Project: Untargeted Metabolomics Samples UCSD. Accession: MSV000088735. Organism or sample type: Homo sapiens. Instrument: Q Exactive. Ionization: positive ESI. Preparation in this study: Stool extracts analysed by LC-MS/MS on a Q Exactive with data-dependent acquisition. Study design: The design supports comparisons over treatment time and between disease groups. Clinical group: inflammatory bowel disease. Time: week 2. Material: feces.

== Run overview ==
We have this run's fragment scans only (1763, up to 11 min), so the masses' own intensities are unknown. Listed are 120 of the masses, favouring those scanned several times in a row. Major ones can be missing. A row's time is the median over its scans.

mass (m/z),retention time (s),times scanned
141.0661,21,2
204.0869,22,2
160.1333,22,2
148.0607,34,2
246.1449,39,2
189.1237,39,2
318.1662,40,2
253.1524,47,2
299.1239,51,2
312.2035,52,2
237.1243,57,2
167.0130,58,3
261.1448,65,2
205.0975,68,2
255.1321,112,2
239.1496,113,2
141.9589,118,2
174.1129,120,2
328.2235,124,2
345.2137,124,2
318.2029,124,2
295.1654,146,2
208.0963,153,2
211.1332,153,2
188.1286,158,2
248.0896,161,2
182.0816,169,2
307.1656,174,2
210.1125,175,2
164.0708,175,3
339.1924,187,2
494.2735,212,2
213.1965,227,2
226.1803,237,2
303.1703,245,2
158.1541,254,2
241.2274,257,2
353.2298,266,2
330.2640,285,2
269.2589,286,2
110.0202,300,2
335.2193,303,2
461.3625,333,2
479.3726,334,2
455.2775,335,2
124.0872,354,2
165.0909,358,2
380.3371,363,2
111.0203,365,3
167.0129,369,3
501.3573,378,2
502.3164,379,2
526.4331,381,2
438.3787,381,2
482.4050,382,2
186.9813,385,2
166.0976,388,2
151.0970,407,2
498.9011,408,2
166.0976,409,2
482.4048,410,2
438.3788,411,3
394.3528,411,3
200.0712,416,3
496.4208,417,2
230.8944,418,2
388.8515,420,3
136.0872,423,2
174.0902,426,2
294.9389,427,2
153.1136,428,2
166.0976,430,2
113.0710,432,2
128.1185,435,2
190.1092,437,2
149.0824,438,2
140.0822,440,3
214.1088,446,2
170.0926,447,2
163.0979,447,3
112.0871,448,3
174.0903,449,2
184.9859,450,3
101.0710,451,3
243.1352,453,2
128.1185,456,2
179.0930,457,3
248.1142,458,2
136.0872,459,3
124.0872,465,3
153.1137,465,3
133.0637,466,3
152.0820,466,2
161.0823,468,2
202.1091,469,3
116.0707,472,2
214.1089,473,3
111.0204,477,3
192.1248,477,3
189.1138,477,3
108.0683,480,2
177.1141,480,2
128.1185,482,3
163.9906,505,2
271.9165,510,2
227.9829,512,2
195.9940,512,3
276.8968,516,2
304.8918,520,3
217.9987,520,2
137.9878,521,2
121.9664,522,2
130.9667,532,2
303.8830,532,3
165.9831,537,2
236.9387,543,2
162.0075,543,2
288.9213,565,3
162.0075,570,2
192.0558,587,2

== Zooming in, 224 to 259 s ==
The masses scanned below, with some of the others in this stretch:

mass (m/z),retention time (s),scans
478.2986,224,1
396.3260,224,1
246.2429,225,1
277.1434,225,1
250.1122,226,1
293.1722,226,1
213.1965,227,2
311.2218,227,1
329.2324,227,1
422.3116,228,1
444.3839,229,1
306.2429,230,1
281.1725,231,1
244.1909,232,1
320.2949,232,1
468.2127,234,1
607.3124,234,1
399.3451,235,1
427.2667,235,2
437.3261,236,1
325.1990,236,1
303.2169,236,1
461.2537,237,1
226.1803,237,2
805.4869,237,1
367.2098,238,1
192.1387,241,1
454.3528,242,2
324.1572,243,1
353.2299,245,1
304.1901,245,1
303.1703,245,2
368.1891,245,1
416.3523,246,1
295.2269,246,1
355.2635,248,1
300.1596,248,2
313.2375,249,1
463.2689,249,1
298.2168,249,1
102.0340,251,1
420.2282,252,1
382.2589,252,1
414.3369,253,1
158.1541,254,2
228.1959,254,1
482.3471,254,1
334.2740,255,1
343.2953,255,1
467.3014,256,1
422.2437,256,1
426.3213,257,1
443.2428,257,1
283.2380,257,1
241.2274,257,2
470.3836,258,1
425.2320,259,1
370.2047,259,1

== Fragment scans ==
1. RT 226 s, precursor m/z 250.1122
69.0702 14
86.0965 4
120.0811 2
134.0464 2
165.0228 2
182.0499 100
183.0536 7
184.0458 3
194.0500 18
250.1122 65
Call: [M+H]+ of C11H15N5S; best candidate, uncertain: N-(3-methylbut-2-enyl)-2-methylsulfanyl-7H-purin-6-amine, CSc1nc(NCC=C(C)C)c2[nH]cnc2n1.
Possible structures for C11H15N5S [M+H]+ (probability): N-(3-methylbut-2-enyl)-2-methylsulfanyl-7H-purin-6-amine, CSc1nc(NCC=C(C)C)c2[nH]cnc2n1 0.62; none of these 0.38
Peaks: 69.0702: C5H9+; 86.0965: C5H12N+; 182.0499: C6H8N5S+ (C5H8 lost); 194.0500: C7H8N5S+ (C4H8 lost); 250.1122: precursor

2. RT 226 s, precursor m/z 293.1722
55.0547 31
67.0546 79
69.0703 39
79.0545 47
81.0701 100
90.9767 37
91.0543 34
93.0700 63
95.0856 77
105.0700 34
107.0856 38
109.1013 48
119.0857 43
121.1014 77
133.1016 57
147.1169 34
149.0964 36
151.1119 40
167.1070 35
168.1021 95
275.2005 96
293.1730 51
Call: C15H26NaO4+; most likely C15H26O4 as [M+Na]+. No structure assigned.
Peaks: 55.0547: C4H7+; 67.0546: C5H7+; 69.0703: C5H9+; 79.0545: C6H7+; 81.0701: C6H9+; 91.0543: C7H7+; 93.0700: C7H9+; 95.0856: C7H11+; 105.0700: C8H9+; 107.0856: C8H11+; 109.1013: C8H13+; 119.0857: C9H11+; 121.1014: C9H13+; 133.1016: C10H13+; 147.1169: C11H15+; 149.0964: C10H13O+; 151.1119: C10H15O+; 167.1070: C10H15O2+; 293.1730: precursor

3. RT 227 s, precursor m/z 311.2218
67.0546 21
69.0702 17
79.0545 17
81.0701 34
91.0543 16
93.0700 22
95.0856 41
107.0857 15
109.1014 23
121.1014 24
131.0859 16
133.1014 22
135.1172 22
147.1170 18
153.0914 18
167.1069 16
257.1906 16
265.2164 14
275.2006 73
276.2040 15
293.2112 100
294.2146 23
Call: Composition C18H31O4+; not identified further. Class: Fatty Acyls.
Peaks: 67.0546: C5H7+; 69.0702: C5H9+; 79.0545: C6H7+; 81.0701: C6H9+; 91.0543: C7H7+; 93.0700: C7H9+; 95.0856: C7H11+; 107.0857: C8H11+; 109.1014: C8H13+; 121.1014: C9H13+; 131.0859: C10H11+; 133.1014: C10H13+; 135.1172: C10H15+; 147.1170: C11H15+; 153.0914: C9H13O2+; 167.1069: C10H15O2+; 257.1906: C18H25O+ (3 H2O lost); 265.2164: C17H29O2+ (CH2O2 lost); 275.2006: C18H27O2+ (2 H2O lost); 293.2112: C18H29O3+ (H2O lost)

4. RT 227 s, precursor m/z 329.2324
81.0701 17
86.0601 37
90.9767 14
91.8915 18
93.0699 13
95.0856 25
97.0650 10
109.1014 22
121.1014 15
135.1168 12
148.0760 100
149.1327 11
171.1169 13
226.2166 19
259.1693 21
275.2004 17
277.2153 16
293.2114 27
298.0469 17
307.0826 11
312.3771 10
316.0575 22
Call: Ion formula probably C18H33O5+. Much of the strong signal is not assigned to this ion.

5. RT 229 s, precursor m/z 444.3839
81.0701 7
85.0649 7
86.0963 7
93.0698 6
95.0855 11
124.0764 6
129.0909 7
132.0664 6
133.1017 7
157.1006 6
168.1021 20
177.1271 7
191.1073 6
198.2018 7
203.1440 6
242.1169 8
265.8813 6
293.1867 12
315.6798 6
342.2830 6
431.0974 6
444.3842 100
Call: Fragments with one fitting formula: 133.1017 C10H13+, 129.0909 C7H13O2+, 124.0764 C7H10NO+, 95.0855 C7H11+, 93.0698 C7H9+, 86.0963 C5H12N+, 85.0649 C5H9O+, 81.0701 C6H9+. Commonly read as 86.0963 (leucine or isoleucine immonium), though other structures fit.

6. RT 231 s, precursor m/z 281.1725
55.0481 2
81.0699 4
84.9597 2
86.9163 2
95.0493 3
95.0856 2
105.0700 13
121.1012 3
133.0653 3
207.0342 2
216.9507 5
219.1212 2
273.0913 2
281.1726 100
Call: Fragments with one fitting formula: 95.0856 C7H11+, 81.0699 C6H9+.

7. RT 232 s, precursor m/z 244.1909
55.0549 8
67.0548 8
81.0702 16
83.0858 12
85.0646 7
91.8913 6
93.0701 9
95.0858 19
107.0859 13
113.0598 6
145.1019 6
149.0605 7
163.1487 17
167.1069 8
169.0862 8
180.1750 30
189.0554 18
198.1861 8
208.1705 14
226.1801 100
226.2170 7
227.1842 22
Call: C13H26NO3+; most likely C13H25NO3 as [M+H]+. No structure assigned.
Peaks: 55.0549: C4H7+; 67.0548: C5H7+; 81.0702: C6H9+; 83.0858: C6H11+; 85.0646: C5H9O+; 93.0701: C7H9+; 95.0858: C7H11+; 107.0859: C8H11+; 113.0598: C6H9O2+; 145.1019: C11H13+; 163.1487: C12H19+; 167.1069: C10H15O2+; 180.1750: C12H22N+ (CH2O2 + H2O lost); 198.1861: C12H24NO+ (CH2O2 lost); 208.1705: C13H22NO+ (2 H2O lost); 226.1801: C13H24NO2+ (H2O lost)

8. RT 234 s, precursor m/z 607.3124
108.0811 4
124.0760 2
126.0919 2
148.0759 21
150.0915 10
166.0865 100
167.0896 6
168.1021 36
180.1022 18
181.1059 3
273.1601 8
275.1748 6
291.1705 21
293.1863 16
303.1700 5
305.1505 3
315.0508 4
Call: Composition C33H43N4O7+; not identified further. Class: Tetrapyrroles and derivatives.
Peaks: 108.0811: C7H10N+; 148.0759: C9H10NO+; 150.0915: C9H12NO+; 166.0865: C9H12NO2+; 168.1021: C9H14NO2+; 180.1022: C10H14NO2+; 273.1601: C16H21N2O2+; 291.1705: C16H23N2O3+; 293.1863: C16H25N2O3+; 303.1700: C17H23N2O3+

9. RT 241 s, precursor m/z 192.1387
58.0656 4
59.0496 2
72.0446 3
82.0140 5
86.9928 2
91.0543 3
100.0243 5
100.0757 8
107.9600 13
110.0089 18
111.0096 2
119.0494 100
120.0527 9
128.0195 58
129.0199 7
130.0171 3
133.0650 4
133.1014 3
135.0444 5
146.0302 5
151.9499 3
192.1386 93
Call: Composition C12H18NO+; not identified further. Class: Benzene and substituted derivatives.
Peaks: 100.0757: C5H10NO+ (C7H8 lost); 119.0494: C8H7O+ (C4H11N lost); 192.1386: precursor

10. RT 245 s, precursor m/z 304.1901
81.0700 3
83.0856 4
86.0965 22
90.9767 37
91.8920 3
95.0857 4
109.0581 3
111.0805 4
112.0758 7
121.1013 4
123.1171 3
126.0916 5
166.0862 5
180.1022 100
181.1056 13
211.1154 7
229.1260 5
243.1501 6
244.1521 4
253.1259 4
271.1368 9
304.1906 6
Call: Composition C18H26NO3+; not identified further.
Peaks: 83.0856: C6H11+; 86.0965: C5H12N+; 112.0758: C6H10NO+; 126.0916: C7H12NO+; 166.0862: C9H12NO2+; 180.1022: C10H14NO2+; 304.1906: precursor

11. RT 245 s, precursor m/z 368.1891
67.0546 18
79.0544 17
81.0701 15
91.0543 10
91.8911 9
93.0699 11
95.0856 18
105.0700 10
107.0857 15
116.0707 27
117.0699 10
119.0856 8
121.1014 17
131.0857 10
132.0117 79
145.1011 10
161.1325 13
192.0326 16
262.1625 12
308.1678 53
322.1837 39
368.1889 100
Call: C19H30NO4S+; most likely C19H29NO4S as [M+H]+. No structure assigned.
Peaks: 67.0546: C5H7+; 79.0544: C6H7+; 81.0701: C6H9+; 91.0543: C7H7+; 93.0699: C7H9+; 95.0856: C7H11+; 105.0700: C8H9+; 107.0857: C8H11+; 116.0707: C5H10NO2+; 117.0699: C9H9+; 119.0856: C9H11+; 121.1014: C9H13+; 131.0857: C10H11+; 132.0117: C4H6NO2S+; 145.1011: C11H13+; 161.1325: C12H17+; 192.0326: C6H10NO4S+; 262.1625: C16H24NS+; 308.1678: C17H26NO2S+ (C2H4O2 lost); 322.1837: C18H28NO2S+ (CH2O2 lost); 368.1889: precursor

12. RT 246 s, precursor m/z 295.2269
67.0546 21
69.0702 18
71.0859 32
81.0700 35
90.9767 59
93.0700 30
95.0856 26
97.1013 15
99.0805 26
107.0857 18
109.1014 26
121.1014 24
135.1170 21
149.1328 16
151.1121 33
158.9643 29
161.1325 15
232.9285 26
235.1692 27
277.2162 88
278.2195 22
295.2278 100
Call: Composition C18H31O3+; not identified further.
Peaks: 67.0546: C5H7+; 69.0702: C5H9+; 71.0859: C5H11+; 81.0700: C6H9+; 93.0700: C7H9+; 95.0856: C7H11+; 97.1013: C7H13+; 99.0805: C6H11O+; 107.0857: C8H11+; 109.1014: C8H13+; 121.1014: C9H13+; 135.1170: C10H15+; 149.1328: C11H17+; 151.1121: C10H15O+; 161.1325: C12H17+; 235.1692: C15H23O2+ (C3H8O lost); 277.2162: C18H29O2+ (H2O lost); 295.2278: precursor

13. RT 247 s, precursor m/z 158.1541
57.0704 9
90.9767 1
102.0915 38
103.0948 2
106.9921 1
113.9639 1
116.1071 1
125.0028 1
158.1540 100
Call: C9H20NO+; most likely C9H19NO as [M+H]+. No structure assigned.
Peaks: 57.0704: C4H9+; 102.0915: C5H12NO+ (C4H8 lost); 158.1540: precursor

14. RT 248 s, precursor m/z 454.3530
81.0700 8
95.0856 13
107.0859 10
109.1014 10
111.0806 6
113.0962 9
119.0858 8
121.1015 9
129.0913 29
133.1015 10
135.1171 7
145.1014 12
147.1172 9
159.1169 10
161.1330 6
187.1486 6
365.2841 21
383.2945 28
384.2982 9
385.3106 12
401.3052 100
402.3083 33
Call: C26H48NO5+; most likely C26H44O5 as [M+NH4]+. No structure assigned. Class: Steroids and steroid derivatives.
Peaks: 81.0700: C6H9+; 95.0856: C7H11+; 107.0859: C8H11+; 109.1014: C8H13+; 111.0806: C7H11O+; 113.0962: C7H13O+; 119.0858: C9H11+; 121.1015: C9H13+; 129.0913: C7H13O2+; 133.1015: C10H13+; 135.1171: C10H15+; 145.1014: C11H13+; 147.1172: C11H15+; 159.1169: C12H15+; 161.1330: C12H17+; 187.1486: C14H19+; 365.2841: C26H37O+; 383.2945: C26H39O2+; 401.3052: C26H41O3+ (2 H2O + NH3 lost)

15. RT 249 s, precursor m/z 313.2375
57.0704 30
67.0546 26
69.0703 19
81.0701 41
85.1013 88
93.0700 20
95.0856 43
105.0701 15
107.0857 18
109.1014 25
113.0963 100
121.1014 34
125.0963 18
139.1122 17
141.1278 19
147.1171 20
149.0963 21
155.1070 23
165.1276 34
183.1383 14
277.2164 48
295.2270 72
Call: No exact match. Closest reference: FA 18:1;O2 ([M+H-H2O]+ 297.2424), shifted by +15.9949 (+O). Ion formula C18H33O4+. Treat the relationship as a lead only.
Peaks: 57.0704: C4H9+; 67.0546: C5H7+; 69.0703: C5H9+; 81.0701: C6H9+; 85.1013: C6H13+; 93.0700: C7H9+; 95.0856: C7H11+; 105.0701: C8H9+; 107.0857: C8H11+; 109.1014: C8H13+; 113.0963: C7H13O+; 121.1014: C9H13+; 125.0963: C8H13O+; 139.1122: C9H15O+; 147.1171: C11H15+; 149.0963: C10H13O+; 165.1276: C11H17O+; 183.1383: C11H19O2+; 277.2164: C18H29O2+ (2 H2O lost); 295.2270: C18H31O3+ (H2O lost)

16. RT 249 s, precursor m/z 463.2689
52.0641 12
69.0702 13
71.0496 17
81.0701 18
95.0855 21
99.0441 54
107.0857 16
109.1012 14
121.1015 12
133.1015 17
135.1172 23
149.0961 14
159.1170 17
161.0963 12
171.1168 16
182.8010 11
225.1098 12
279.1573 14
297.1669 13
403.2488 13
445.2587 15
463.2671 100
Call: Composition C26H39O7+; not identified further.
Peaks: 69.0702: C5H9+; 71.0496: C4H7O+; 81.0701: C6H9+; 95.0855: C7H11+; 99.0441: C5H7O2+; 107.0857: C8H11+; 109.1012: C8H13+; 121.1015: C9H13+; 133.1015: C10H13+; 135.1172: C10H15+; 149.0961: C10H13O+; 159.1170: C12H15+; 161.0963: C11H13O+; 171.1168: C13H15+; 403.2488: C24H35O5+ (C2H4O2 lost); 445.2587: C26H37O6+ (H2O lost); 463.2671: precursor

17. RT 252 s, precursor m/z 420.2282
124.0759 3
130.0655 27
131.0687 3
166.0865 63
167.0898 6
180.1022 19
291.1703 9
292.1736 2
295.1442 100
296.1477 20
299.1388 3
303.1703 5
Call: Ion formula probably C25H30N3O3+.
Peaks: 130.0655: C9H8N+; 166.0865: C9H12NO2+; 180.1022: C10H14NO2+; 291.1703: C16H23N2O3+; 295.1442: C18H19N2O2+; 303.1703: C17H23N2O3+

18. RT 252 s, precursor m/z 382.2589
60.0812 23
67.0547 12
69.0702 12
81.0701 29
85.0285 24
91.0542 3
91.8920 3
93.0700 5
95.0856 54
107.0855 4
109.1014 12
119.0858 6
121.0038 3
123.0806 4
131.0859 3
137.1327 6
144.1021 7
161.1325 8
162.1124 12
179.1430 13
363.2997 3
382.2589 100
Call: [M+H]+ of CAR 14:3;O, C21H35NO5 (rule-based lipid annotation).
Peaks: 60.0812: C3H10N+; 67.0547: C5H7+; 69.0702: C5H9+; 81.0701: C6H9+; 85.0285: C4H5O2+; 91.0542: C7H7+; 93.0700: C7H9+; 95.0856: C7H11+; 107.0855: C8H11+; 109.1014: C8H13+; 119.0858: C9H11+; 123.0806: C8H11O+; 131.0859: C10H11+; 137.1327: C10H17+; 144.1021: C7H14NO2+; 161.1325: C12H17+; 162.1124: C7H16NO3+; 179.1430: C12H19O+; 382.2589: precursor

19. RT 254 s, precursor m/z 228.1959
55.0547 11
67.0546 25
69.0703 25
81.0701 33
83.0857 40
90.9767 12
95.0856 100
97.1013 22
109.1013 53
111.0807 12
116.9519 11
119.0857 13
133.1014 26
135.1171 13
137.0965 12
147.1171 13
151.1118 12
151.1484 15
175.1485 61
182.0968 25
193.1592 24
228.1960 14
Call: Composition C13H26NO2+; not identified further. Class: Fatty Acyls.
Peaks: 55.0547: C4H7+; 67.0546: C5H7+; 69.0703: C5H9+; 81.0701: C6H9+; 83.0857: C6H11+; 95.0856: C7H11+; 97.1013: C7H13+; 109.1013: C8H13+; 111.0807: C7H11O+; 119.0857: C9H11+; 133.1014: C10H13+; 135.1171: C10H15+; 147.1171: C11H15+; 151.1118: C10H15O+; 151.1484: C11H19+ (C2H7NO2 lost); 175.1485: C13H19+ (2 H2O + NH3 lost); 193.1592: C13H21O+ (H2O + NH3 lost); 228.1960: precursor

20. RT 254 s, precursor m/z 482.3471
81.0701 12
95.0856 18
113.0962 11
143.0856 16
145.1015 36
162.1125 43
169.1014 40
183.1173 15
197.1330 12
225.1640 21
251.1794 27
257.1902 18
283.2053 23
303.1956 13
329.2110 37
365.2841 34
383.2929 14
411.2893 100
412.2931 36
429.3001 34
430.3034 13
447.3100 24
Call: Composition C27H48NO6+; not identified further. Class: Steroids and steroid derivatives.
Peaks: 81.0701: C6H9+; 95.0856: C7H11+; 113.0962: C7H13O+; 143.0856: C11H11+; 145.1015: C11H13+; 162.1125: C7H16NO3+; 169.1014: C13H13+; 183.1173: C14H15+; 197.1330: C15H17+; 225.1640: C17H21+; 251.1794: C19H23+; 257.1902: C18H25O+; 365.2841: C26H37O+; 411.2893: C27H39O3+; 429.3001: C27H41O4+ (2 H2O + NH3 lost); 447.3100: C27H43O5+ (H2O + NH3 lost)

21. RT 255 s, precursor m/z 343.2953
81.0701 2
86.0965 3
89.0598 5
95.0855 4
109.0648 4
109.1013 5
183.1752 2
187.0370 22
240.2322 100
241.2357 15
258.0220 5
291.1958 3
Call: Composition C19H39N2O3+; not identified further. Class: Carboxylic acids and derivatives.
Peaks: 95.0855: C7H11+; 109.1013: C8H13+; 240.2322: C15H30NO+

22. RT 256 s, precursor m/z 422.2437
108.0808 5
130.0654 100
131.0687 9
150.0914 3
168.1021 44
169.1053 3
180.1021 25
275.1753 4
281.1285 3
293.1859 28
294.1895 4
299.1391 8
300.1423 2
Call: C25H32N3O3+; most likely C25H31N3O3 as [M+H]+. No structure assigned.
Peaks: 108.0808: C7H10N+; 130.0654: C9H8N+; 168.1021: C9H14NO2+; 180.1021: C10H14NO2+; 293.1859: C16H25N2O3+; 299.1391: C17H19N2O3+

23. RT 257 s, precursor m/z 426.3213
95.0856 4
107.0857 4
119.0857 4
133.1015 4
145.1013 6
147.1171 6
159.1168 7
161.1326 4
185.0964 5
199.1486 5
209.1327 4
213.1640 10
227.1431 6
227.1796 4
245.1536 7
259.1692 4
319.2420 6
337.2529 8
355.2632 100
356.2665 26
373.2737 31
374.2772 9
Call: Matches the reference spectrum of cholic acid. Formula C24H40O5, ion [M+NH4]+, structure CC(CCC(=O)O)C1CCC2C3C(O)CC4CC(O)CCC4(C)C3CC(O)C12C. (Lipids and lipid-like molecules > Steroids and steroid derivatives).
Peaks: 95.0856: C7H11+; 107.0857: C8H11+; 119.0857: C9H11+; 133.1015: C10H13+; 145.1013: C11H13+; 147.1171: C11H15+; 159.1168: C12H15+; 161.1326: C12H17+; 199.1486: C15H19+; 209.1327: C16H17+; 213.1640: C16H21+; 227.1431: C16H19O+; 227.1796: C17H23+; 337.2529: C24H33O+; 355.2632: C24H35O2+; 373.2737: C24H37O3+ (2 H2O + NH3 lost)

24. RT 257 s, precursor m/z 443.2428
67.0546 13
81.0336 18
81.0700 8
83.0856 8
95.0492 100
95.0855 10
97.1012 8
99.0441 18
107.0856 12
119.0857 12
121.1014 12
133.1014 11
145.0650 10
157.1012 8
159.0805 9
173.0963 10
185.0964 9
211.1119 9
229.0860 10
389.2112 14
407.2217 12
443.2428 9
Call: Composition C26H35O6+; not identified further.
Peaks: 67.0546: C5H7+; 81.0336: C5H5O+; 81.0700: C6H9+; 83.0856: C6H11+; 95.0492: C6H7O+; 95.0855: C7H11+; 97.1012: C7H13+; 99.0441: C5H7O2+; 107.0856: C8H11+; 119.0857: C9H11+; 121.1014: C9H13+; 133.1014: C10H13+; 145.0650: C10H9O+; 157.1012: C12H13+; 159.0805: C11H11O+; 173.0963: C12H13O+; 185.0964: C13H13O+; 211.1119: C15H15O+; 229.0860: C14H13O3+; 389.2112: C26H29O3+ (3 H2O lost); 407.2217: C26H31O4+ (2 H2O lost); 443.2428: precursor

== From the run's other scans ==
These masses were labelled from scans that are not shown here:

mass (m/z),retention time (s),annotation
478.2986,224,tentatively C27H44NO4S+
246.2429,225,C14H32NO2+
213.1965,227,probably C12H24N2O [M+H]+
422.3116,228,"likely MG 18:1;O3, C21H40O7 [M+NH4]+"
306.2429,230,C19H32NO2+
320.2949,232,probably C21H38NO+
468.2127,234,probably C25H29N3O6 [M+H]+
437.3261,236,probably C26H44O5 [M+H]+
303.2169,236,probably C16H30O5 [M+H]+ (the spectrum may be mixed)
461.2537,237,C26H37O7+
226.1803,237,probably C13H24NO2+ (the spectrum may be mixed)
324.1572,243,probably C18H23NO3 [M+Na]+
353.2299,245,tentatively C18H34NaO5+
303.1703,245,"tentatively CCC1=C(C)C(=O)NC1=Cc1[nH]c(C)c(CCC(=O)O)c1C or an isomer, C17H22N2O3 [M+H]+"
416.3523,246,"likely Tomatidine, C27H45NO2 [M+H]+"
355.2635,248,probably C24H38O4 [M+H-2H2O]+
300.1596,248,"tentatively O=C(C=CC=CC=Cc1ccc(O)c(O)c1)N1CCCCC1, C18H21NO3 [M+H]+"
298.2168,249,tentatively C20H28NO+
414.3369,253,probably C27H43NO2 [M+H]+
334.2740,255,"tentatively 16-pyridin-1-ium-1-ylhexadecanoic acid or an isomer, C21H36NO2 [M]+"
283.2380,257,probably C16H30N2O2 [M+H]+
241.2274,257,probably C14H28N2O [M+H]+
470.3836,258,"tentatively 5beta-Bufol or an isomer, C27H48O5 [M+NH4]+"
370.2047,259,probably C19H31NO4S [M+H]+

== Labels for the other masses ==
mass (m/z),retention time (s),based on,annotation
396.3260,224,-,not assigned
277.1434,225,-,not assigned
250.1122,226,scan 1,"tentatively N-(3-methylbut-2-enyl)-2-methylsulfanyl-7H-purin-6-amine, C11H15N5S [M+H]+"
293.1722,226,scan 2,probably C15H26O4 [M+Na]+
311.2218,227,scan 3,C18H31O4+
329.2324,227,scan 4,tentatively C18H33O5+ (the spectrum may be mixed)
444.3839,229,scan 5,not assigned
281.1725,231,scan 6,not assigned
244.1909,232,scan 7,probably C13H25NO3 [M+H]+
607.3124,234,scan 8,C33H43N4O7+
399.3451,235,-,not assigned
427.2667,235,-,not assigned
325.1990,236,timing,probably [M+Na]+ of the molecule that gives 303.2169 (C16H30O5)
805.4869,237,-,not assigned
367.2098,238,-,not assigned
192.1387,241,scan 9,C12H18NO+
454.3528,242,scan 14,probably C26H44O5 [M+NH4]+
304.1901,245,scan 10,C18H26NO3+
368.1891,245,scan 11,probably C19H29NO4S [M+H]+
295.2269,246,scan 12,C18H31O3+
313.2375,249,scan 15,C18H33O4+
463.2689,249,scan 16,C26H39O7+
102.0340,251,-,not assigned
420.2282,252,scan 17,tentatively C25H30N3O3+
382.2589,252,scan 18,"CAR 14:3;O, C21H35NO5 [M+H]+"
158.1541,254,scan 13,probably C9H19NO [M+H]+
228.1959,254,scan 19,C13H26NO2+
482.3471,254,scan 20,C27H48NO6+
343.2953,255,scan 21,C19H39N2O3+
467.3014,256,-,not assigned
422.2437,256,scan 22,probably C25H31N3O3 [M+H]+
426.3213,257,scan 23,"putatively cholic acid, C24H40O5 [M+NH4]+"
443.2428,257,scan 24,C26H35O6+
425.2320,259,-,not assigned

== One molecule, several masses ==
- At 236 s, 2 masses probably come from one molecule, C16H30O5: 303.2169 [M+H]+ and 325.1990 [M+Na]+.